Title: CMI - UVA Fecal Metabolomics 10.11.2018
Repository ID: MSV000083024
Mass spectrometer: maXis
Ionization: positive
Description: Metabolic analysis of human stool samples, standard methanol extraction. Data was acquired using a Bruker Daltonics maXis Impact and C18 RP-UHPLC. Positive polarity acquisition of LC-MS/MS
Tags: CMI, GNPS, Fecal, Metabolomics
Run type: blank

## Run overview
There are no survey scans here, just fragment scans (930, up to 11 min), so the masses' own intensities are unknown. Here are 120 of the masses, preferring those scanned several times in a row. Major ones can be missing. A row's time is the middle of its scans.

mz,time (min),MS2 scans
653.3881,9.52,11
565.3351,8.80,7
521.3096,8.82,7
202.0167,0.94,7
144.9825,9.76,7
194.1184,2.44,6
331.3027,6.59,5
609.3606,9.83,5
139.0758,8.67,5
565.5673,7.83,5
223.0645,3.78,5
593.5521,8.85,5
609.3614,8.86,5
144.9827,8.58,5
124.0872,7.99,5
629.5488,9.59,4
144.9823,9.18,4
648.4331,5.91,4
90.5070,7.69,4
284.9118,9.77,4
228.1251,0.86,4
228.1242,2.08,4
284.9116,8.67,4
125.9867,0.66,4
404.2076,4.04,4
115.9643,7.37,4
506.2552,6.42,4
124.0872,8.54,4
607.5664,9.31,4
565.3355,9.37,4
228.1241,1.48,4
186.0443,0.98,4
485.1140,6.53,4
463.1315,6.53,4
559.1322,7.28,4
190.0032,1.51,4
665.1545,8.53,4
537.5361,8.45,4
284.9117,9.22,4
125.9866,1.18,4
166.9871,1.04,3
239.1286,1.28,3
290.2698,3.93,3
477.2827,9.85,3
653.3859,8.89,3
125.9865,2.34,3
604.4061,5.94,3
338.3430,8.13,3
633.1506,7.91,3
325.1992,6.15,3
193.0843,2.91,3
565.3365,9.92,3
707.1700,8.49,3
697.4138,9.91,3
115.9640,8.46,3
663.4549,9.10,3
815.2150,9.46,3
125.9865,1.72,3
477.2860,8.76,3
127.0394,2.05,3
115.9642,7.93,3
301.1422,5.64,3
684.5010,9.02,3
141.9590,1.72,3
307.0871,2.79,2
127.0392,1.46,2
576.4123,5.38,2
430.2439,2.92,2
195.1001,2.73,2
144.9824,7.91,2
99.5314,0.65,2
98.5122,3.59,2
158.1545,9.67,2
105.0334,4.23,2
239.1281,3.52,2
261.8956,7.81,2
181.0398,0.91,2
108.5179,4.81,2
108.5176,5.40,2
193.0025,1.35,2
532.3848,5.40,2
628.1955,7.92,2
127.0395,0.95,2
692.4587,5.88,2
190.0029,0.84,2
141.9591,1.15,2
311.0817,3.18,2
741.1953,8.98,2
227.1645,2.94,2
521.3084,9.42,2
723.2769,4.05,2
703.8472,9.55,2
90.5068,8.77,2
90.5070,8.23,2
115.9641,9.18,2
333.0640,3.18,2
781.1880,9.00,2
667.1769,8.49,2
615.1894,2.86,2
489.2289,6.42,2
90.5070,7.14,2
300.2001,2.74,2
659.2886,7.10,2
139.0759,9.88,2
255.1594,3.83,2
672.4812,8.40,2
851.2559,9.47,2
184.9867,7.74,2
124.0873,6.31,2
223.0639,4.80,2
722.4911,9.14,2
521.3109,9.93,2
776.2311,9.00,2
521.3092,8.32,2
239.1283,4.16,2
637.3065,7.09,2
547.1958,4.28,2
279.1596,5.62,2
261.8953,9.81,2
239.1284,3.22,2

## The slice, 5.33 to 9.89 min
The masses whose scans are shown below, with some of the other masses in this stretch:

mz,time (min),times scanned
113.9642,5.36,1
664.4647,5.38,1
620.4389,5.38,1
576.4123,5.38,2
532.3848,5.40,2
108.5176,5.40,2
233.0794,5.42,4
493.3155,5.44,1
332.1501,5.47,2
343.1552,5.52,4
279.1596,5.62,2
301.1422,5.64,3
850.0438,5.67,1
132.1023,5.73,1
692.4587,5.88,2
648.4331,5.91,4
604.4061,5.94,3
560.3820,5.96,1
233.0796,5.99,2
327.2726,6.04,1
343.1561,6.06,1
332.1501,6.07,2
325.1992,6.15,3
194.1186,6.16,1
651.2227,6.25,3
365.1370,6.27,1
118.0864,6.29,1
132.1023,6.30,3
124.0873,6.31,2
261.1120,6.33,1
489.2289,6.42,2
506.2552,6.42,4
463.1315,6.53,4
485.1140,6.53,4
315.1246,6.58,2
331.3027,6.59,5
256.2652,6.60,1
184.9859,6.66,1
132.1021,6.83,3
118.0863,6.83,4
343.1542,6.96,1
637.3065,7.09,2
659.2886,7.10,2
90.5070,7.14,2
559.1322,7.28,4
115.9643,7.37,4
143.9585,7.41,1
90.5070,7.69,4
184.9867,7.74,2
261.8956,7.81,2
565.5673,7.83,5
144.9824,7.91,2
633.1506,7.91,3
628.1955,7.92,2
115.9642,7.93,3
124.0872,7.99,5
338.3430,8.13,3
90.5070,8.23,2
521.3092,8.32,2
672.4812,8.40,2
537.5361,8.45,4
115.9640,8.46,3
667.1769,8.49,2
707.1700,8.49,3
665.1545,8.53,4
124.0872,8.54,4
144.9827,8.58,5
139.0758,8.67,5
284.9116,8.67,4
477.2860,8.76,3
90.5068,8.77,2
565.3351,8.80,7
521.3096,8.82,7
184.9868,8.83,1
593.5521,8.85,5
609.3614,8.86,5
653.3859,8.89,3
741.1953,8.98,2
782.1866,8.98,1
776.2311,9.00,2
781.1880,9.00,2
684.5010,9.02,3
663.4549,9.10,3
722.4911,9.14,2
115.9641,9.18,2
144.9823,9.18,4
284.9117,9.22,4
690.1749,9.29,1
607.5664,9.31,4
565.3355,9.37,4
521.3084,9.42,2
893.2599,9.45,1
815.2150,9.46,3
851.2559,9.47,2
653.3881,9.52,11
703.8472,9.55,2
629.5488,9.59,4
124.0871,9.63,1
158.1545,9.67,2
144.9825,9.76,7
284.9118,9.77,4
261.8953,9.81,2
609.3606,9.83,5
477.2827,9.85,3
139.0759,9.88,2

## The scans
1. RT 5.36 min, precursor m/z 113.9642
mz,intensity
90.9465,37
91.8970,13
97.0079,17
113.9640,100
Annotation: Likely inorganic or metal-containing ion. This scan alone may not settle the call.

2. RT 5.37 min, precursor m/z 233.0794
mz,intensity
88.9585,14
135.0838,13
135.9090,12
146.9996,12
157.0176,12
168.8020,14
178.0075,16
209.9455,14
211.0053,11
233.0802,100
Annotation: Ion formula probably C11H14NaO4+. This scan alone may not settle the call. Much of the strong signal is not assigned to this ion.

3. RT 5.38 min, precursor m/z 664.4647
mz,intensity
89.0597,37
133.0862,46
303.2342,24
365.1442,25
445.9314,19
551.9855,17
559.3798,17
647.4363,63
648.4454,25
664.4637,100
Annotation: Ion formula probably C34H66NO11+. The call may need more than this one scan.

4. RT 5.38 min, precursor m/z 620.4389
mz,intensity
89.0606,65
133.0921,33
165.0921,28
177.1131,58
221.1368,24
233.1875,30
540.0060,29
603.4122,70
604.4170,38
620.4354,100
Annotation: Neutral losses: NH3 to 603.4122. Low-mass fragments fit 89.0606 C4H9O2+. Commonly read as 89.0606 (polyethylene glycol unit), though other structures fit.

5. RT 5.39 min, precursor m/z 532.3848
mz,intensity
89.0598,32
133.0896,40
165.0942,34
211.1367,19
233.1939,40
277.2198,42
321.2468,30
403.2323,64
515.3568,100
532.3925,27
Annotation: Ion formula probably C28H54NO8+.
Annotated peaks: 211.1367 C15H17N+•; 403.2323 C20H35O8+; 515.3568 C28H51O8+

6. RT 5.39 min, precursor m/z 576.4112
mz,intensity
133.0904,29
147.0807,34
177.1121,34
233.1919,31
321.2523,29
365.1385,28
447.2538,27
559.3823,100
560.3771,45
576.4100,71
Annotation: Ion formula probably C30H58NO9+. The call may need more than this one scan.
Annotated peaks: 147.0807 C10H11O+; 177.1121 C8H17O4+; 233.1919 C16H25O+; 559.3823 C30H55O9+; 560.3771 C29H54NO9+; 576.4100 C30H58NO9+ precursor

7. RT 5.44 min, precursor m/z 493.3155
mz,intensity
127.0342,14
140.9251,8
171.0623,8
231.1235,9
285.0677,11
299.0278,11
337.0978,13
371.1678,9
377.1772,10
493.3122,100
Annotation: Ion formula probably C26H46NaO7+. Another ion of the same compound would help confirm this.

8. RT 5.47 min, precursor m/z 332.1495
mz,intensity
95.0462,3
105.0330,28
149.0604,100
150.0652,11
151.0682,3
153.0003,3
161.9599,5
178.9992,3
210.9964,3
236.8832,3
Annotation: Diethylene glycol dibenzoate, O=C(OCCOCCOC(=O)c1ccccc1)c1ccccc1; C18H18O5, [M+NH4]+. No standard was run. Class: Benzene and substituted derivatives. This scan alone may not settle the call.
Annotated peaks: 105.0330 C7H5O+ benzoyl; 149.0604 C9H9O2+
Structure candidates for C18H18O5 [M+NH4]+, most likely first: Diethylene glycol dibenzoate, O=C(OCCOCCOC(=O)c1ccccc1)c1ccccc1 0.91; not listed 0.09

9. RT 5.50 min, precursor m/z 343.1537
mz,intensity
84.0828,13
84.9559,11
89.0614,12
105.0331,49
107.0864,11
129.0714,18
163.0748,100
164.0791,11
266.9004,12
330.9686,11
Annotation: Low-mass fragments fit 107.0864 C8H11+.

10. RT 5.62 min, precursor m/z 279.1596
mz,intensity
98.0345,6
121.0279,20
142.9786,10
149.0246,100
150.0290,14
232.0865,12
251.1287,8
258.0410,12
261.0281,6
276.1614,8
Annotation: Tentatively Dibutyl phthalate, CCCCOC(=O)c1ccccc1C(=O)OCCCC or a related isomer (C16H22O4, [M+H]+). Class: Benzene and substituted derivatives.
Annotated peaks: 121.0279 C7H5O2+; 149.0246 C8H5O3+; 251.1287 C14H19O4+

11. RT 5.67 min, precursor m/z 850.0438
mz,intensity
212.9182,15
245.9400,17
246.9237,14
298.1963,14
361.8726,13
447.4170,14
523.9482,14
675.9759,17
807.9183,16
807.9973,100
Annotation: Neutral losses: C3H6 to 807.9973.

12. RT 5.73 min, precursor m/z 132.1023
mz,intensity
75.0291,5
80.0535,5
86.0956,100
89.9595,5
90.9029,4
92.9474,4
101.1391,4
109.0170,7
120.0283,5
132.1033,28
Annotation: Tentatively Leucine, CC(C)CC(N)C(=O)O or a related isomer (C6H13NO2, [M+H]+). This scan alone may not settle the call.
Annotated peaks: 86.0956 C5H12N+; 132.1033 C6H14NO2+ precursor

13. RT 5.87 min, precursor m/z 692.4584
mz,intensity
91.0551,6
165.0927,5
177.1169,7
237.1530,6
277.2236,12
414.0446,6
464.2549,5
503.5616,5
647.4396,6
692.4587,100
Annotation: Neutral losses: CH3NO to 647.4396. Low-mass fragments fit 91.0551 C7H7+. Commonly read as 91.0551 (benzyl or tropylium), though other structures fit.

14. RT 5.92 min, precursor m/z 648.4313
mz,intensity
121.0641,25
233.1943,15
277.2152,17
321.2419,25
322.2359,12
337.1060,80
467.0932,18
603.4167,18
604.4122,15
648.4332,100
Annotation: No confident match or formula.

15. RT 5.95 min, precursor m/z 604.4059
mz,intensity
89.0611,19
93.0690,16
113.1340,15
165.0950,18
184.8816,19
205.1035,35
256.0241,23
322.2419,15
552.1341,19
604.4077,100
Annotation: Ion formula probably C31H58NO10+. The call may need more than this one scan. Much of the strong signal is not assigned to this ion.

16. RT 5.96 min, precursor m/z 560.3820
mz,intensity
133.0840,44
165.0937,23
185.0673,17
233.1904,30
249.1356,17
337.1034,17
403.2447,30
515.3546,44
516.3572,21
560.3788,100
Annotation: Ion formula probably C29H54NO9+. The call may need more than this one scan. Much of the strong signal is not assigned to this ion.

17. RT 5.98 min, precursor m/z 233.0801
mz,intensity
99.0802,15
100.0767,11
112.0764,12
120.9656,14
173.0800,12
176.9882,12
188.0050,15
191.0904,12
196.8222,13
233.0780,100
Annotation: Ion formula probably C11H14NaO4+. This scan alone may not settle the call. Much of the strong signal is not assigned to this ion.

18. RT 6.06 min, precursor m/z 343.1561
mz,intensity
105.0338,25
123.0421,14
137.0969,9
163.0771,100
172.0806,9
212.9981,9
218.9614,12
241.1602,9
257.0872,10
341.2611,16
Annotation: Ion formula probably C20H23O5+. Much of the strong signal is not assigned to this ion.

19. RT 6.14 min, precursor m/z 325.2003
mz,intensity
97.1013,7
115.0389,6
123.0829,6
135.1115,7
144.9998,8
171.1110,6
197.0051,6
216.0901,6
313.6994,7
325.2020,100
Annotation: Low-mass fragments fit 115.0389 C5H7O3+, 97.1013 C7H13+.

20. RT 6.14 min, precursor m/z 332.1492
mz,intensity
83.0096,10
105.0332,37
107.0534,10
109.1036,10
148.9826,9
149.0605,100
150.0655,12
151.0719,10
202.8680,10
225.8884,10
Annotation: Ion formula probably C18H22NO5+.
Annotated peaks: 105.0332 C7H5O+; 149.0605 C9H9O2+

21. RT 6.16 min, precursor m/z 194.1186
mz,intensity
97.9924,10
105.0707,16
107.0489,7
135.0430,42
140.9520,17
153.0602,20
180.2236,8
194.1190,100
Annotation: The ion is C11H16NO2+.

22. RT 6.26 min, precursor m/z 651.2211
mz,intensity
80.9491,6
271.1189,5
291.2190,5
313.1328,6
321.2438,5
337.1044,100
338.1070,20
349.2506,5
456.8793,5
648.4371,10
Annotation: Ion formula probably C36H36NaO10+.
Annotated peaks: 271.1189 C13H19O6+; 337.1044 C18H18NaO5+

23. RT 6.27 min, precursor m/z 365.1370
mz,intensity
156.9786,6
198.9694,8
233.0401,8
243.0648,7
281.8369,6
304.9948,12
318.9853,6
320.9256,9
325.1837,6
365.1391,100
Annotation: Ion formula probably C20H22NaO5+. Another ion of the same compound would help confirm this.

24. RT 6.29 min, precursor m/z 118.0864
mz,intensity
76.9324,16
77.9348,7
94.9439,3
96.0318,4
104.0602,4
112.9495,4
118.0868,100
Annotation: Ion formula probably C5H12NO2+. This scan alone may not settle the call.

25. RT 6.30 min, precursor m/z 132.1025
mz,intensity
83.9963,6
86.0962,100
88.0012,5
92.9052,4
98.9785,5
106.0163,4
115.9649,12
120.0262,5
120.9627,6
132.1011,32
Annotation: Tentatively Leucine, CC(C)CC(N)C(=O)O or a related isomer (C6H13NO2, [M+H]+).
Annotated peaks: 86.0962 C5H12N+; 132.1011 C6H14NO2+ precursor

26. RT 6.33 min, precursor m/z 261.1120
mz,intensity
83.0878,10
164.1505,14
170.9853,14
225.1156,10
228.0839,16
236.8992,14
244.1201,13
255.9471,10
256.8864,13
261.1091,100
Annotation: Ion formula probably C13H18NaO4+. This scan alone may not settle the call.

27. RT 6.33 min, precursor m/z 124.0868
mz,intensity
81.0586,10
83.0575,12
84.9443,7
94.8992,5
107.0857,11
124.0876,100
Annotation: Ion formula probably C6H10N3+.

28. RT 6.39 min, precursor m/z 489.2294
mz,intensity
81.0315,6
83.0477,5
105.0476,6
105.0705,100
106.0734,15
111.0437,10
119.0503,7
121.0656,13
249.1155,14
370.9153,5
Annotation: Ion formula probably C30H33O6+. Another ion of the same compound would help confirm this.
Annotated peaks: 105.0705 C8H9+; 111.0437 C6H7O2+; 119.0503 C8H7O+; 121.0656 C8H9O+

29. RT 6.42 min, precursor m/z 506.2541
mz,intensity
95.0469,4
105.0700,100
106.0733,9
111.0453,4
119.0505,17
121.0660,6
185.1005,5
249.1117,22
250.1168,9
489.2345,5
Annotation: Tentatively Cc1ccc(C2OCC(C3OC(c4ccc(C)cc4)OC4COC(c5ccc(C)cc5)OC43)O2)cc1 or a related isomer (C30H32O6, [M+NH4]+).
Annotated peaks: 105.0700 C8H9+; 111.0453 C6H7O2+; 119.0505 C8H7O+; 121.0660 C8H9O+; 249.1117 C14H17O4+
Structure candidates for C30H32O6 [M+NH4]+, most likely first: Cc1ccc(C2OCC(C3OC(c4ccc(C)cc4)OC4COC(c5ccc(C)cc5)OC43)O2)cc1 0.19; not listed 0.81

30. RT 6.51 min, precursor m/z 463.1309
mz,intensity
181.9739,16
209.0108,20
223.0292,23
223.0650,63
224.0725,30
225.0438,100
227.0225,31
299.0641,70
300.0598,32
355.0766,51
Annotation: Likely siloxane background ion.

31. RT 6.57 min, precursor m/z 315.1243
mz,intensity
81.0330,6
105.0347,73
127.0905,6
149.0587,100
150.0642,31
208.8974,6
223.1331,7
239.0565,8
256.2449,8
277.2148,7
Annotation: Likely Diethylene glycol dibenzoate, O=C(OCCOCCOC(=O)c1ccccc1)c1ccccc1 or a close isomer (C18H18O5, [M+H]+).
Annotated peaks: 81.0330 C5H5O+; 105.0347 C7H5O+; 149.0587 C9H9O2+
Structure candidates for C18H18O5 [M+H]+, most likely first: Diethylene glycol dibenzoate, O=C(OCCOCCOC(=O)c1ccccc1)c1ccccc1 0.41; not listed 0.59

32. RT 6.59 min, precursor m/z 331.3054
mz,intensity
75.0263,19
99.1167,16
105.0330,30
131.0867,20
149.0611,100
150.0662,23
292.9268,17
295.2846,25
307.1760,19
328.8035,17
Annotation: Neutral losses: 2 H2O to 295.2846. Low-mass fragments fit 131.0867 C10H11+, 99.1167 C7H15+.

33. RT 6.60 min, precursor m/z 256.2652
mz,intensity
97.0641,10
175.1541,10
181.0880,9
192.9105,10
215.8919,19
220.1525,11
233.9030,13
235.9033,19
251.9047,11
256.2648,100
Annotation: The ion is C16H34NO+. This scan alone may not settle the call.

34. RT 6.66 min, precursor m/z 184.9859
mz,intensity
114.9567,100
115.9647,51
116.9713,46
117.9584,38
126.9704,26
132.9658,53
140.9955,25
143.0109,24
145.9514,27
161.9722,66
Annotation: Likely inorganic or metal-containing ion. This scan alone may not settle the call.

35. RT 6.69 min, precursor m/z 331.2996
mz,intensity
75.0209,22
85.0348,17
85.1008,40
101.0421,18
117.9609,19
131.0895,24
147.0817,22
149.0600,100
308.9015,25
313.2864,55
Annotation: Ion formula probably C23H39O+. Much of the strong signal is not assigned to this ion.

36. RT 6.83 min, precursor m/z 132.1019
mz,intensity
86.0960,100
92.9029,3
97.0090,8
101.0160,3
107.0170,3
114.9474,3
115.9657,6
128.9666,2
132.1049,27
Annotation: Tentatively Leucine, CC(C)CC(N)C(=O)O or a related isomer (C6H13NO2, [M+H]+). Class: Carboxylic acids and derivatives.
Annotated peaks: 86.0960 C5H12N+

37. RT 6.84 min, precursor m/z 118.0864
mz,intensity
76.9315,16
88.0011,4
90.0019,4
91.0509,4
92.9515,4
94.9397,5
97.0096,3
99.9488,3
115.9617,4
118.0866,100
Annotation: Ion formula probably C5H12NO2+.

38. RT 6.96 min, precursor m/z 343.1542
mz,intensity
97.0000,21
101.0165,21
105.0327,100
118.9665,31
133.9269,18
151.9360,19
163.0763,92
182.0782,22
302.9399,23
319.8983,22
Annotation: Likely Di(propylene glycol) dibenzoate, CC(COCC(C)OC(=O)c1ccccc1)OC(=O)c1ccccc1 or a close isomer (C20H22O5, [M+H]+). Much of the strong signal is not assigned to this ion.

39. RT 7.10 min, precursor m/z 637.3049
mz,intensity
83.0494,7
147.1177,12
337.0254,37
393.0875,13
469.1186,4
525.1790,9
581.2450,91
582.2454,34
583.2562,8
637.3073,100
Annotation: Ion formula probably C33H51O8P2+.
Annotated peaks: 83.0494 C5H7O+; 147.1177 C11H15+; 393.0875 C15H23O8P2+; 469.1186 C21H27O8P2+; 525.1790 C25H35O8P2+; 581.2450 C29H43O8P2+; 583.2562 C29H45O8P2+; 637.3073 C33H51O8P2+ precursor
Structure candidates for C33H50O8P2 [M+H]+, most likely first: CC(C)(C)c1ccc(OP2(=O)OCC3(CO2)COP(=O)(Oc2ccc(C(C)(C)C)cc2C(C)(C)C)OC3)c(C(C)(C)C)c1 0.47; not listed 0.53

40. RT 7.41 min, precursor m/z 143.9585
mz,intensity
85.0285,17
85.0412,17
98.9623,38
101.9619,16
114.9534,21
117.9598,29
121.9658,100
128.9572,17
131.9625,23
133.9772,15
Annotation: No annotation.

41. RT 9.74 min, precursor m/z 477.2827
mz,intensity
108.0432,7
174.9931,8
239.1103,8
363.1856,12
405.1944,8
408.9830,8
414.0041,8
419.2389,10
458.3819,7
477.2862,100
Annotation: Unknown.

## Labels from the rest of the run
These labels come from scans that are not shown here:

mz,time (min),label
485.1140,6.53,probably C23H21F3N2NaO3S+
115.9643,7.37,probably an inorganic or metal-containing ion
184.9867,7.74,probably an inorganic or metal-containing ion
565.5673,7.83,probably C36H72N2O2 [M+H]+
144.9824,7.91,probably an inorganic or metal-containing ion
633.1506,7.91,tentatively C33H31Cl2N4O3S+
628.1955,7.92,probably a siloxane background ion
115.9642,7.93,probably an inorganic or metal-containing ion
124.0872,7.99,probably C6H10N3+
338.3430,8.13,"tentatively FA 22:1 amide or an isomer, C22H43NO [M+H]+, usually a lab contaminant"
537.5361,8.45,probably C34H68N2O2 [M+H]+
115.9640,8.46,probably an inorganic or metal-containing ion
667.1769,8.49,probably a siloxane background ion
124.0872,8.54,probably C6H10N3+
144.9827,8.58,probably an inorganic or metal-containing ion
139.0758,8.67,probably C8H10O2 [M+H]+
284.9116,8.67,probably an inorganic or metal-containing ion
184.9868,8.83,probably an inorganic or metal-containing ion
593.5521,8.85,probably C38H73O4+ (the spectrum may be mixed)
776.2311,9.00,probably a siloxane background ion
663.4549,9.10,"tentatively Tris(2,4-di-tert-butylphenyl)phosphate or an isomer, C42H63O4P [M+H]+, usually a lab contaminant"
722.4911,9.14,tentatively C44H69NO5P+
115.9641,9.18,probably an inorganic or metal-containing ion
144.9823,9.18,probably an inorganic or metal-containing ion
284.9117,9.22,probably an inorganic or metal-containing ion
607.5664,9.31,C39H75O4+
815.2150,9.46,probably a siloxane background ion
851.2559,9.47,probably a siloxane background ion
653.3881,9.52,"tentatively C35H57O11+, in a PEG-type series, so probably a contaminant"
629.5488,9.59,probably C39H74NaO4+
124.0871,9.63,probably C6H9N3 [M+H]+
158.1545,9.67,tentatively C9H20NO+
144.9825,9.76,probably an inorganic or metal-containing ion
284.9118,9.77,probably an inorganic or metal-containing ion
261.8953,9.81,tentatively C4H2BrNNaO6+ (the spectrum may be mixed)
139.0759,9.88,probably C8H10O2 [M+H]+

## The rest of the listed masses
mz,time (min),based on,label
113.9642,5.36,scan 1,probably an inorganic or metal-containing ion
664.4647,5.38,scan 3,tentatively C34H66NO11+
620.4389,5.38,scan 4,unassigned
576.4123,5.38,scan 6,tentatively C30H58NO9+
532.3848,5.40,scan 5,tentatively C28H54NO8+
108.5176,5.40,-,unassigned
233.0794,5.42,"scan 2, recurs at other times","tentatively C11H14NaO4+ (the spectrum may be mixed) (perhaps background, or a peak's tail)"
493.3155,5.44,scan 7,tentatively C26H46NaO7+
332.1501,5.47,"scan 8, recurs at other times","likely Diethylene glycol dibenzoate, C18H18O5 [M+NH4]+, usually a lab contaminant (perhaps background, or a peak's tail)"
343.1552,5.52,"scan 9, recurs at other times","unassigned (perhaps background, or a peak's tail)"
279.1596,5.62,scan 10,"tentatively Dibutyl phthalate or an isomer, C16H22O4 [M+H]+, usually a lab contaminant"
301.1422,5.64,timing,"probably [M+Na]+ of the molecule that gives 279.1596 (tentatively Dibutyl phthalate or an isomer), usually a lab contaminant"
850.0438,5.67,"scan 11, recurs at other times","unassigned (perhaps background, or a peak's tail)"
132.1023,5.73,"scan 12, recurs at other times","tentatively Leucine or an isomer, C6H13NO2 [M+H]+ (perhaps background, or a peak's tail)"
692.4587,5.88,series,"likely an ethoxylated polymer, one of a series 44.026 Da apart in neutral mass"
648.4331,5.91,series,"likely an ethoxylated polymer, one of a series 44.026 Da apart in neutral mass"
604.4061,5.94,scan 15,"tentatively C31H58NO10+ (the spectrum may be mixed), in a PEG-type series, so probably a contaminant"
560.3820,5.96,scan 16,"tentatively C29H54NO9+ (the spectrum may be mixed), in a PEG-type series, so probably a contaminant"
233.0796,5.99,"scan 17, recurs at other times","tentatively C11H14NaO4+ (the spectrum may be mixed) (perhaps background, or a peak's tail)"
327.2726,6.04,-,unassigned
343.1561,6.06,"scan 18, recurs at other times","tentatively C20H23O5+ (the spectrum may be mixed) (perhaps background, or a peak's tail)"
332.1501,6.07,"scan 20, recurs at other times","tentatively C18H22NO5+ (perhaps background, or a peak's tail)"
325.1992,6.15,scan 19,unassigned
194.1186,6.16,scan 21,probably C11H16NO2+
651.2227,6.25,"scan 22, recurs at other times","tentatively C36H36NaO10+ (perhaps background, or a peak's tail)"
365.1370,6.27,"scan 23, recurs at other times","tentatively C20H22NaO5+ (perhaps background, or a peak's tail)"
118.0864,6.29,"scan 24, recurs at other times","tentatively C5H12NO2+ (perhaps background, or a peak's tail)"
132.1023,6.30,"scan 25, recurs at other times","tentatively Leucine or an isomer, C6H13NO2 [M+H]+ (perhaps background, or a peak's tail)"
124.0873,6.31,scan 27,tentatively C6H10N3+
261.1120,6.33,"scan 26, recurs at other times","tentatively C13H18NaO4+ (perhaps background, or a peak's tail)"
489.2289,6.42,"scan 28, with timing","probably [M+H]+ of the molecule that gives 506.2552 (C30H32O6), usually a lab contaminant"
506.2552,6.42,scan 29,"tentatively Cc1ccc(C2OCC(C3OC(c4ccc(C)cc4)OC4COC(c5ccc(C)cc5)OC43)O2)cc1 or an isomer, C30H32O6 [M+NH4]+, usually a lab contaminant"
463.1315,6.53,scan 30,probably a siloxane background ion
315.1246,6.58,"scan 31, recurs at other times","likely Diethylene glycol dibenzoate or an isomer, C18H18O5 [M+H]+, usually a lab contaminant (perhaps background, or a peak's tail)"
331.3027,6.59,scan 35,tentatively C23H39O+ (the spectrum may be mixed)
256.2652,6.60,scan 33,probably C16H34NO+
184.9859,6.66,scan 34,probably an inorganic or metal-containing ion
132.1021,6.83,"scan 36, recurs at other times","tentatively Leucine or an isomer, C6H13NO2 [M+H]+ (perhaps background, or a peak's tail)"
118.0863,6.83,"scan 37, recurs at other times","tentatively C5H12NO2+ (perhaps background, or a peak's tail)"
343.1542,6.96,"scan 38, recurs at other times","likely Di(propylene glycol) dibenzoate or an isomer, C20H22O5 [M+H]+ (the spectrum may be mixed), usually a lab contaminant (perhaps background, or a peak's tail)"
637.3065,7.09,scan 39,tentatively C33H51O8P2+
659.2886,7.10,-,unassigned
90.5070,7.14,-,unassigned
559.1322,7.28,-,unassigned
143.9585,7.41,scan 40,unassigned
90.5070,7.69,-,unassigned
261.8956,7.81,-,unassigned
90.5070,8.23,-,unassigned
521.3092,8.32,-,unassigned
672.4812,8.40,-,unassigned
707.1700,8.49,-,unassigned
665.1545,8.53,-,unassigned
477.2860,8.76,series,"likely an ethoxylated polymer, one of a series 44.026 Da apart in neutral mass"
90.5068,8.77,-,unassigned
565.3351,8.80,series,"likely an ethoxylated polymer, one of a series 44.026 Da apart in neutral mass"
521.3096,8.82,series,"likely an ethoxylated polymer, one of a series 44.026 Da apart in neutral mass"
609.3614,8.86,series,"likely an ethoxylated polymer, one of a series 44.026 Da apart in neutral mass"
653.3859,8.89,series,"likely an ethoxylated polymer, one of a series 44.026 Da apart in neutral mass"
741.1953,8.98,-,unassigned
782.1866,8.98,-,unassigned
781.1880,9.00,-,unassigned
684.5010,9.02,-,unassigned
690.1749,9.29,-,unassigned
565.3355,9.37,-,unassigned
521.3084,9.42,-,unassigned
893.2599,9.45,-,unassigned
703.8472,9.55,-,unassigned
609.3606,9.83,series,"likely an ethoxylated polymer, one of a series 44.026 Da apart in neutral mass"
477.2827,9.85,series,"likely an ethoxylated polymer, one of a series 44.026 Da apart in neutral mass"

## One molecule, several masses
- At 5.62 min, 2 masses probably come from one molecule, tentatively Dibutyl phthalate or an isomer (C16H22O4), usually a lab contaminant: 279.1596 [M+H]+ and 301.1422 [M+Na]+.
- At 6.42 min, 2 masses probably come from one molecule, tentatively Cc1ccc(C2OCC(C3OC(c4ccc(C)cc4)OC4COC(c5ccc(C)cc5)OC43)O2)cc1 or an isomer (C30H32O6), usually a lab contaminant: 506.2552 [M+NH4]+ and 489.2289 [M+H]+.